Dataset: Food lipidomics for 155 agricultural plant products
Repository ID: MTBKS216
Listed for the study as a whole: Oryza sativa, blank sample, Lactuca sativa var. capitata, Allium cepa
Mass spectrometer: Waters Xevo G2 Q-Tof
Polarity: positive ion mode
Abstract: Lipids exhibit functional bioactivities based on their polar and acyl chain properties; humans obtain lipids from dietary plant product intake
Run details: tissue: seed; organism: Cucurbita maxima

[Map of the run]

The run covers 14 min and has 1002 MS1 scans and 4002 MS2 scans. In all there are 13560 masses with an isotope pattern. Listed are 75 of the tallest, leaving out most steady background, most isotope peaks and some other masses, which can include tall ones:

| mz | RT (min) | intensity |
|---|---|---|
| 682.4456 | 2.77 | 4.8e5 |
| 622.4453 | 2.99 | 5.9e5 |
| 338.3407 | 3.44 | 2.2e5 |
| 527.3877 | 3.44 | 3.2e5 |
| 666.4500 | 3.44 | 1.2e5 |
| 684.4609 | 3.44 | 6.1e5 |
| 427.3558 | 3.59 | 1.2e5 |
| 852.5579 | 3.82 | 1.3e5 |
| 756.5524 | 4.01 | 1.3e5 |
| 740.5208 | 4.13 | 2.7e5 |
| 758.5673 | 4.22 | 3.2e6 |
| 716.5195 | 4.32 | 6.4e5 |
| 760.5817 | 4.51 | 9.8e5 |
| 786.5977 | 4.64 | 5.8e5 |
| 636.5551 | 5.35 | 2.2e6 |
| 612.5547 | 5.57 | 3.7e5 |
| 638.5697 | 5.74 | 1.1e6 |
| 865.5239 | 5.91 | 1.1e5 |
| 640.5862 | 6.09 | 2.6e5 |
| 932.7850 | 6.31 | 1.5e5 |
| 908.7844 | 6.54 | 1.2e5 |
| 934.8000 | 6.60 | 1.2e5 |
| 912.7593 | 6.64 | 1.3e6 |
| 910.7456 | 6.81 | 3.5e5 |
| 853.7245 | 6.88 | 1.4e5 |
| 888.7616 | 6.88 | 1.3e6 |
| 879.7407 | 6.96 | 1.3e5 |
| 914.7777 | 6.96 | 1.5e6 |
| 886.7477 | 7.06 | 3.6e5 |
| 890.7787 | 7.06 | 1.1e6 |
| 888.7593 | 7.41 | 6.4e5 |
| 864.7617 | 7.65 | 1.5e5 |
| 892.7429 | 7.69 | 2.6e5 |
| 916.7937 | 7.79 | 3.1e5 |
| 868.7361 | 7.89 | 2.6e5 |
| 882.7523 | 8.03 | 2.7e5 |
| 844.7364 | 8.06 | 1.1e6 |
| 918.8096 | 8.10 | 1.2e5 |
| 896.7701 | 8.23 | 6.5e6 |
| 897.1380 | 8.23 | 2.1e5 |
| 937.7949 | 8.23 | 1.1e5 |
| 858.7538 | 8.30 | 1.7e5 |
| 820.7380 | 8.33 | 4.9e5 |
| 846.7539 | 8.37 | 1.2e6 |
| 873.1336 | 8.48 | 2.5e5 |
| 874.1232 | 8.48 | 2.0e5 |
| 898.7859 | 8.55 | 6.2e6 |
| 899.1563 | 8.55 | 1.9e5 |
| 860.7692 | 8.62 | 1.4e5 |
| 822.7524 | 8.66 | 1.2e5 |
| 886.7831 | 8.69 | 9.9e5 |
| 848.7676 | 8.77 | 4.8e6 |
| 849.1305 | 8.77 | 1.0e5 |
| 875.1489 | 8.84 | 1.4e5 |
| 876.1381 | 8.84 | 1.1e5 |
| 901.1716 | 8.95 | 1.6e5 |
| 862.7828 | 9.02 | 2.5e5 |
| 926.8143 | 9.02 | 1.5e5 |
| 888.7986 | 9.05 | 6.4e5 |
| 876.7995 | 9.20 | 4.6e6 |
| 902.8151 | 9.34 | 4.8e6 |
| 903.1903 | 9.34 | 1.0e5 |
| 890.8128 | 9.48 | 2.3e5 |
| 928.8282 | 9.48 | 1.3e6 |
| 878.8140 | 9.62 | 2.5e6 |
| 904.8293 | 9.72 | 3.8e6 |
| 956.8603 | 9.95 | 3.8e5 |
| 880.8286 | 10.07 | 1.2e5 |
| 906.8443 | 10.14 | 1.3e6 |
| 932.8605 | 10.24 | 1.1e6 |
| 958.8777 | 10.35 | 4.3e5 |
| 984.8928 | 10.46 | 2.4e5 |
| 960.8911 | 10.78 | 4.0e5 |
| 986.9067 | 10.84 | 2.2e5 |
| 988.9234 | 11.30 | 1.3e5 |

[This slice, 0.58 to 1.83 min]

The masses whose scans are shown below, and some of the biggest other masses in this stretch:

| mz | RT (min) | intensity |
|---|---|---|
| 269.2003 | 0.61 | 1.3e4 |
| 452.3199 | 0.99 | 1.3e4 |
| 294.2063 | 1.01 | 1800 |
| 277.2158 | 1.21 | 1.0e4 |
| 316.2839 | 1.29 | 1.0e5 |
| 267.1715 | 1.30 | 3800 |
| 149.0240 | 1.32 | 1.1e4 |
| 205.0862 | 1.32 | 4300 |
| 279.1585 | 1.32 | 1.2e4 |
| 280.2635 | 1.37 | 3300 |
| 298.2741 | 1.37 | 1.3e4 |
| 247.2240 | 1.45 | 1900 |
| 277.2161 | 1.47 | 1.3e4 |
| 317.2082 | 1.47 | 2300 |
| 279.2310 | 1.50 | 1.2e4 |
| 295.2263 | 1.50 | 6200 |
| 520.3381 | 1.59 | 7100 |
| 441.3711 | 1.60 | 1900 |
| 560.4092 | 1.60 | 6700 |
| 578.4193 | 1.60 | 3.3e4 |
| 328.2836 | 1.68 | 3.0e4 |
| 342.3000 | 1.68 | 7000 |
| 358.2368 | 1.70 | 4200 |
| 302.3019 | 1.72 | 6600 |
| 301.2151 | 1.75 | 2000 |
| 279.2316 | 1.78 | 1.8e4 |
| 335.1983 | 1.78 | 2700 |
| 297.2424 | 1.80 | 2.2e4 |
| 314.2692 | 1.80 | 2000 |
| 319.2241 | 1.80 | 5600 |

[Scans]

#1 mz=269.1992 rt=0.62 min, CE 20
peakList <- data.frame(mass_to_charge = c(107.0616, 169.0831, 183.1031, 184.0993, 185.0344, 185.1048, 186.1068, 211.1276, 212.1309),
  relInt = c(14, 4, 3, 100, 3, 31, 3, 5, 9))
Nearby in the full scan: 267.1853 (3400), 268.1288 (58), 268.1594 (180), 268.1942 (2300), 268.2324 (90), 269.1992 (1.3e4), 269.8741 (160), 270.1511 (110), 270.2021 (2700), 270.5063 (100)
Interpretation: 6PPD, CC(C)CC(C)Nc1ccc(Nc2ccccc2)cc1; C18H24N2, [M+H]+. No standard was run. Likely class: Organonitrogen compounds. A better scan would help confirm this.
Annotated peaks:
- 107.0616 C6H7N2+
- 184.0993 C12H12N2+•
Candidates for C18H24N2 [M+H]+, with the chance of each:
- 6PPD, CC(C)CC(C)Nc1ccc(Nc2ccccc2)cc1 93%
- other 7%

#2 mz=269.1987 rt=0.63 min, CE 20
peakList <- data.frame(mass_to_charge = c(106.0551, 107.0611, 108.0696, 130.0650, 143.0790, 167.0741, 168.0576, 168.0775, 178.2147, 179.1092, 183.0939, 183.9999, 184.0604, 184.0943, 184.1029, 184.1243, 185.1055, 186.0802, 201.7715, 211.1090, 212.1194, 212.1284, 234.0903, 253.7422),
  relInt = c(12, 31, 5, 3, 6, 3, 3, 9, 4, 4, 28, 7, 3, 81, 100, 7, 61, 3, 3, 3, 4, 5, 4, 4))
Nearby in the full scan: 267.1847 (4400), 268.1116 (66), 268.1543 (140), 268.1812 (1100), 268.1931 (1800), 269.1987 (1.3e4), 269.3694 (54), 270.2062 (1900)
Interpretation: Ion formula C18H25N2+; adduct and structure open. Much of the strong signal is not assigned to this ion.

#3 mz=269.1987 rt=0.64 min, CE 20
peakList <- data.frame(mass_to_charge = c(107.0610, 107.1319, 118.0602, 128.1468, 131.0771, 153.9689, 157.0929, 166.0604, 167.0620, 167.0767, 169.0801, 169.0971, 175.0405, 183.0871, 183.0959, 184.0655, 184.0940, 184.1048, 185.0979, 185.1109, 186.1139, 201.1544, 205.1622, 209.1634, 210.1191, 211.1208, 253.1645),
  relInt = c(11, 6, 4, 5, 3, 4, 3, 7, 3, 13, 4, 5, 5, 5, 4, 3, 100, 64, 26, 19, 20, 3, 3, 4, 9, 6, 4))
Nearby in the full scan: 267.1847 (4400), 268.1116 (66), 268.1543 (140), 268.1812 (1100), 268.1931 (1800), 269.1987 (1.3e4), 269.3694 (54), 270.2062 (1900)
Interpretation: Ion formula C18H25N2+; adduct and structure open. A better scan would help confirm this. Much of the strong signal is not assigned to this ion.

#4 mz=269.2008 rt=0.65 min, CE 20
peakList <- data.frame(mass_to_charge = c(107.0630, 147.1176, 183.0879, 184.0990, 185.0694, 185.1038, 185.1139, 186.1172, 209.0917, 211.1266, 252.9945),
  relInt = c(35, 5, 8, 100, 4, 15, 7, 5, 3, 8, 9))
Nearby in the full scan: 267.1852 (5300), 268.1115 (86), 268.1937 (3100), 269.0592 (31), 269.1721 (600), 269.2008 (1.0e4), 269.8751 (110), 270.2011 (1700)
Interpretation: 6PPD, CC(C)CC(C)Nc1ccc(Nc2ccccc2)cc1; C18H24N2, [M+H]+. No standard was run. Likely class: Organonitrogen compounds. A better scan would help confirm this.
Annotated peaks:
- 147.1176 C11H15+
- 184.0990 C12H12N2+•
Candidates for C18H24N2 [M+H]+, with the chance of each:
- 6PPD, CC(C)CC(C)Nc1ccc(Nc2ccccc2)cc1 93%
- other 7%

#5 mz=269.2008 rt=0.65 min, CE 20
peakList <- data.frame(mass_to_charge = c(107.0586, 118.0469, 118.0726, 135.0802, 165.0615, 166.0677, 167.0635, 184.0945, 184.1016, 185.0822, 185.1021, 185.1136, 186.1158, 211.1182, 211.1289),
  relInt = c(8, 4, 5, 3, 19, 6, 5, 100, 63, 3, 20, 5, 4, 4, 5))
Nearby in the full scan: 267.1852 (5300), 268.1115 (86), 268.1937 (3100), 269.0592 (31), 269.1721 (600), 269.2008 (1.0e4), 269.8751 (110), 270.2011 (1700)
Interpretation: Ion formula C18H25N2+; adduct and structure open. A better scan would help confirm this. Much of the strong signal is not assigned to this ion.

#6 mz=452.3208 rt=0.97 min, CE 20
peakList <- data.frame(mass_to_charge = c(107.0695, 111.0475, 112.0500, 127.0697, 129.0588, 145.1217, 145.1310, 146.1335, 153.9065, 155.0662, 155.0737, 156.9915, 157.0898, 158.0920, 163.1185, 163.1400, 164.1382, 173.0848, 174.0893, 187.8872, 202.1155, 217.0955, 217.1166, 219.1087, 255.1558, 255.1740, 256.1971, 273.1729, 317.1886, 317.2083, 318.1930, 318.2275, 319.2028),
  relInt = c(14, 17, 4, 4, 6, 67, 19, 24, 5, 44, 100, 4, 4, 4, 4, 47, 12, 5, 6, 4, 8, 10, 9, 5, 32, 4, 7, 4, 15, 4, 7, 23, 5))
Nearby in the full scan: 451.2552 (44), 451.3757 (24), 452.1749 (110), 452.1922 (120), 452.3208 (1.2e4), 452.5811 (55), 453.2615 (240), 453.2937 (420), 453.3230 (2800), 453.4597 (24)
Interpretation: Ion formula probably C22H46NO8+. A better scan would help confirm this.
Annotated peaks:
- 107.0695 C4H11O3+
- 145.1217 C8H17O2+
- 155.0737 C11H9N+•
- 318.2275 C16H32NO5+

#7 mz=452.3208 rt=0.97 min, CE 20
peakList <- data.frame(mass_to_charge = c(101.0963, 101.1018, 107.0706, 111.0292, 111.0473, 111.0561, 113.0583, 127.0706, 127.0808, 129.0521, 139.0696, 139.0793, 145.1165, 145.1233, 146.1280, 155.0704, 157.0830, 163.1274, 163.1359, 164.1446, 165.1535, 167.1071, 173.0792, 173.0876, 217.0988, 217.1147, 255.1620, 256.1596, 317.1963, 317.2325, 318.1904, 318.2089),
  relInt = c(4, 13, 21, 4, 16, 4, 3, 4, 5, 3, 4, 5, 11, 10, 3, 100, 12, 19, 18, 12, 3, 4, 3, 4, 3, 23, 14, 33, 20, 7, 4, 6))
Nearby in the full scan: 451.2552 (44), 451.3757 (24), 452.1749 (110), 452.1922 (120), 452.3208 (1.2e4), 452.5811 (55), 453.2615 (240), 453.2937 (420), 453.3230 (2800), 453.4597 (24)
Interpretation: [M+NH4]+ of C22H42O8; a weak lead is Bis[2-(2-butoxyethoxy)ethyl] hexandioate, CCCCOCCOCCOC(=O)CCCCC(=O)OCCOCCOCCCC or something close to it.
Annotated peaks:
- 107.0706 C4H11O3+
- 111.0292 C2H7O5+
- 145.1233 C8H17O2+
- 155.0704 C8H11O3+
- 163.1359 C11H17N+•
- 164.1446 C11H18N+
- 317.2325 C17H33O5+
Candidates for C22H42O8 [M+NH4]+, with the chance of each:
- Bis[2-(2-butoxyethoxy)ethyl] hexandioate, CCCCOCCOCCOC(=O)CCCCC(=O)OCCOCCOCCCC 45%
- CCCCCCCCCCCC(=O)OCC(O)C1OCC(OCCO)C1OCCO 23%
- other 32%

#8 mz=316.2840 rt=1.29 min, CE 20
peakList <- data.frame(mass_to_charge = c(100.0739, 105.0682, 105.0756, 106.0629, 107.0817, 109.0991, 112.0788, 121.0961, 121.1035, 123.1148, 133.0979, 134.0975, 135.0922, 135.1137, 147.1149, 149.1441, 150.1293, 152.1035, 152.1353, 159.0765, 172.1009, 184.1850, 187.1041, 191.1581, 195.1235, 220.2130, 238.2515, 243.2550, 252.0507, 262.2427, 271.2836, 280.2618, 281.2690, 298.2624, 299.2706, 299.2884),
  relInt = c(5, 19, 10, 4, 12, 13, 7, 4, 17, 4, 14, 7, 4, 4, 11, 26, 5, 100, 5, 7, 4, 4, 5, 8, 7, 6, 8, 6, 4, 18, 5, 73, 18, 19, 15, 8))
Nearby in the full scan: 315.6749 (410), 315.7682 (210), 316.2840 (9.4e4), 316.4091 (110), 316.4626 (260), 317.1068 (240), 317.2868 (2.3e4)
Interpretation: Ion formula probably C18H38NO3+. A better scan would help confirm this. Much of the strong signal is not assigned to this ion.

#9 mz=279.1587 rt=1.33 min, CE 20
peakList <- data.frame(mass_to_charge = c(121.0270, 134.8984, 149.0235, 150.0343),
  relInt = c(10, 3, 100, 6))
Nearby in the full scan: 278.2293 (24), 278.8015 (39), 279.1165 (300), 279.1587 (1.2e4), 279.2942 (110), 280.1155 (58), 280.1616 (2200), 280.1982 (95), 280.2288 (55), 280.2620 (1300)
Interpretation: Likely formula C16H22O4 ([M+H]+, ion C16H23O4+). Likely class: Benzene and substituted derivatives.
Annotated peaks:
- 149.0235 C8H5O3+
Candidates for C16H22O4 [M+H]+, with the chance of each:
- Dibutyl phthalate, CCCCOC(=O)c1ccccc1C(=O)OCCCC 33%
- Diisobutyl phthalate, CC(C)COC(=O)c1ccccc1C(=O)OCC(C)C 9%
- Octyl hydrogen phthalate, CCCCCCCCOC(=O)c1ccccc1C(=O)O 4%
- other 54%

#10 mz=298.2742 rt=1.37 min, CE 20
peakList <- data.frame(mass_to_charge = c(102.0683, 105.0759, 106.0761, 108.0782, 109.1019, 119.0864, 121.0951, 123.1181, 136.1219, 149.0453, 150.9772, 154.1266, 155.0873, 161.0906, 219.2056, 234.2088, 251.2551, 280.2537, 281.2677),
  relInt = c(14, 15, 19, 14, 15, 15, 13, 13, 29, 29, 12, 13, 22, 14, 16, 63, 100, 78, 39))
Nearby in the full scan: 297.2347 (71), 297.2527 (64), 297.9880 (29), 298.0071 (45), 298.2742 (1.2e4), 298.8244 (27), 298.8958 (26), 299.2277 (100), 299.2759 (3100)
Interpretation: Ion formula C18H36NO2+; adduct and structure open. A better scan would help confirm this. Much of the strong signal is not assigned to this ion.

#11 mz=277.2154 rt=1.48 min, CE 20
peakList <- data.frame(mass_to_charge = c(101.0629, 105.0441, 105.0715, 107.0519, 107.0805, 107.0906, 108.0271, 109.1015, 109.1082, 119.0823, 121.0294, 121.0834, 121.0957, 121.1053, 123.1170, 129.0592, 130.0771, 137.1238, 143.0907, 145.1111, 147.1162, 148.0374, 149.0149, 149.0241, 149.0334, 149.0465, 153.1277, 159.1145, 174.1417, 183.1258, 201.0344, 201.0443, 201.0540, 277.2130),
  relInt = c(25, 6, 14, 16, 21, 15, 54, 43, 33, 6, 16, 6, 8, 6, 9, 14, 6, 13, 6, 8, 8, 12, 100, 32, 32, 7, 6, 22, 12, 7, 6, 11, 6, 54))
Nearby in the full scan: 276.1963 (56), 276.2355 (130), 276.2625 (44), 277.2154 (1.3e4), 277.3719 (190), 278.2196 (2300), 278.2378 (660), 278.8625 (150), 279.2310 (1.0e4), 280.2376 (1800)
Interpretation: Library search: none. Formula: undetermined. Small ions: 123.1170 C9H15+, 109.1015 C8H13+.

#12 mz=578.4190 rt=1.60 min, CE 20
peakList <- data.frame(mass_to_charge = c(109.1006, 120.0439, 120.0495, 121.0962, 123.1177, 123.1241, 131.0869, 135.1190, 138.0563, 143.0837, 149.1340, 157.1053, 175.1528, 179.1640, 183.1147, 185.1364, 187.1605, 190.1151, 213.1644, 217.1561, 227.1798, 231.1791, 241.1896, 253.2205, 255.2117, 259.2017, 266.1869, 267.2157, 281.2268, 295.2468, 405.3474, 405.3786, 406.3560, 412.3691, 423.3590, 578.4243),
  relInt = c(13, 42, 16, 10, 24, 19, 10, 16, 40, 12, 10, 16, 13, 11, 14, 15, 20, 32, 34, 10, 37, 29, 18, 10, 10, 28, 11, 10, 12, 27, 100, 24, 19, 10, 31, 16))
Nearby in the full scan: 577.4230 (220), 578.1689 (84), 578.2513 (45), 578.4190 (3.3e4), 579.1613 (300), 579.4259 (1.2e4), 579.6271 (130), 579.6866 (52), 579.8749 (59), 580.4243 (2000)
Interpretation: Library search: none. Formula: undetermined. Small ions: 123.1177 C9H15+, 121.0962 C4H13N2O2+.

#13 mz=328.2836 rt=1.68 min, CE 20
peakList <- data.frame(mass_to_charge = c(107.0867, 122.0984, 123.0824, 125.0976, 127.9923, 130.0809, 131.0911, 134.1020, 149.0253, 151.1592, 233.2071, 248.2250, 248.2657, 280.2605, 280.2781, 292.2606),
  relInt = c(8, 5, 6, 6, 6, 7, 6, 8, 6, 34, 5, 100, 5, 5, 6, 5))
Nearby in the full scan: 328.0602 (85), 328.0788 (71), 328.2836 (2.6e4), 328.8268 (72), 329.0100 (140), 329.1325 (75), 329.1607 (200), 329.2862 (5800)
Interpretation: Ion formula probably C19H38NO3+. Much of the strong signal is not assigned to this ion.

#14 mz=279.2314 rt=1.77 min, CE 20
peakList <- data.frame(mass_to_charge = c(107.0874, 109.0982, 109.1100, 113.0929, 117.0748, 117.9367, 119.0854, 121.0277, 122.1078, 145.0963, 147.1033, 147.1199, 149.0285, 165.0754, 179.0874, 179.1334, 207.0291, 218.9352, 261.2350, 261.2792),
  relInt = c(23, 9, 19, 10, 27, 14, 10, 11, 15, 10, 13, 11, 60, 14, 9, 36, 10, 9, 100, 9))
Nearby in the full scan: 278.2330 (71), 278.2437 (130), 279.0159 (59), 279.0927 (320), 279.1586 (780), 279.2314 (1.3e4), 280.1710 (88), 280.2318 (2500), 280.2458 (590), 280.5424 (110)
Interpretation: Ion formula probably C18H31O2+. Another ion of the same compound would help confirm this. Much of the strong signal is not assigned to this ion.

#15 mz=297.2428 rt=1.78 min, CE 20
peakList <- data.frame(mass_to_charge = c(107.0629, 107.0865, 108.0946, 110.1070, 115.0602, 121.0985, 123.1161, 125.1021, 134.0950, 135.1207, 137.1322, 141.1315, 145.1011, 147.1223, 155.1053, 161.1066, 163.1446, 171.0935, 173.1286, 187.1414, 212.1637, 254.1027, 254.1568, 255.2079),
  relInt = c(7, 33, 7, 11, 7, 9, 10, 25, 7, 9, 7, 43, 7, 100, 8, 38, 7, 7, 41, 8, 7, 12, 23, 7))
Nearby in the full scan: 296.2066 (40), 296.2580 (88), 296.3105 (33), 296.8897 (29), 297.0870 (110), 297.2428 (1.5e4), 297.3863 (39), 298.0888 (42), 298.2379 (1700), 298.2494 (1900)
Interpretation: Ion formula probably C18H33O3+. A better scan would help confirm this. Much of the strong signal is not assigned to this ion.

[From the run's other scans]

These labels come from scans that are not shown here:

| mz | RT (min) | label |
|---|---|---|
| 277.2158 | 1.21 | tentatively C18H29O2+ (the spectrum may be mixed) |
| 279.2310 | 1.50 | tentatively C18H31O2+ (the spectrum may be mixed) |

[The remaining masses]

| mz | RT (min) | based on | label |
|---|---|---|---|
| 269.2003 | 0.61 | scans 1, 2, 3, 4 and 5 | likely 6PPD, C18H24N2 [M+H]+, usually a lab contaminant |
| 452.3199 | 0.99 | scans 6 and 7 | tentatively Bis[2-(2-butoxyethoxy)ethyl] hexandioate or an isomer, C22H42O8 [M+NH4]+, usually a lab contaminant |
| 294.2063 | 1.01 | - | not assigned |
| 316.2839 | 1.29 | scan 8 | tentatively C18H38NO3+ (the spectrum may be mixed) |
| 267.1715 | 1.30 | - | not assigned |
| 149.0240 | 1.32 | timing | probably an in-source fragment of the molecule that gives 279.1585 (C16H22O4) |
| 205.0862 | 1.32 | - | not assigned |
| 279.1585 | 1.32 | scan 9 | probably C16H22O4 [M+H]+ |
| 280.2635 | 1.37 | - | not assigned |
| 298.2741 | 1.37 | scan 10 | probably C18H36NO2+ (the spectrum may be mixed) |
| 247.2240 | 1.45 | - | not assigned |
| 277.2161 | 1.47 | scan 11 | not assigned |
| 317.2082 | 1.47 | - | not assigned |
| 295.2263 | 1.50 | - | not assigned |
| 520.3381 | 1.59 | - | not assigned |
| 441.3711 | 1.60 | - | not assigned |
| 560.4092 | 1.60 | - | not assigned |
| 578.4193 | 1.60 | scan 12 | not assigned |
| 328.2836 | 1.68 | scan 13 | tentatively C19H38NO3+ (the spectrum may be mixed) |
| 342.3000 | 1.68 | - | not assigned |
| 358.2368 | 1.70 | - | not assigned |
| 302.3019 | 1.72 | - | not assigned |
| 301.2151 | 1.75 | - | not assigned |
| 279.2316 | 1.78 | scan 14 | tentatively C18H31O2+ (the spectrum may be mixed) |
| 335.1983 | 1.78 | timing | probably [M+K]+ of the molecule that gives 297.2424 (tentatively C18H32O3) |
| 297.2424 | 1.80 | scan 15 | tentatively C18H33O3+ (the spectrum may be mixed), which with 319.2241, 314.2692 and 335.1983 fits [M+H]+ of C18H32O3 |
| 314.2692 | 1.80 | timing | probably [M+NH4]+ of the molecule that gives 297.2424 (tentatively C18H32O3) |
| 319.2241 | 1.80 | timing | probably [M+Na]+ of the molecule that gives 297.2424 (tentatively C18H32O3) |

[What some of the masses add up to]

- At 1.32 min, 2 masses probably come from one molecule, C16H22O4: 279.1585 [M+H]+ and 149.0240 fragment.
- At 1.80 min, 4 masses probably come from one molecule, C18H32O3: 297.2424 [M+H]+, 319.2241 [M+Na]+, 314.2692 [M+NH4]+ and 335.1983 [M+K]+.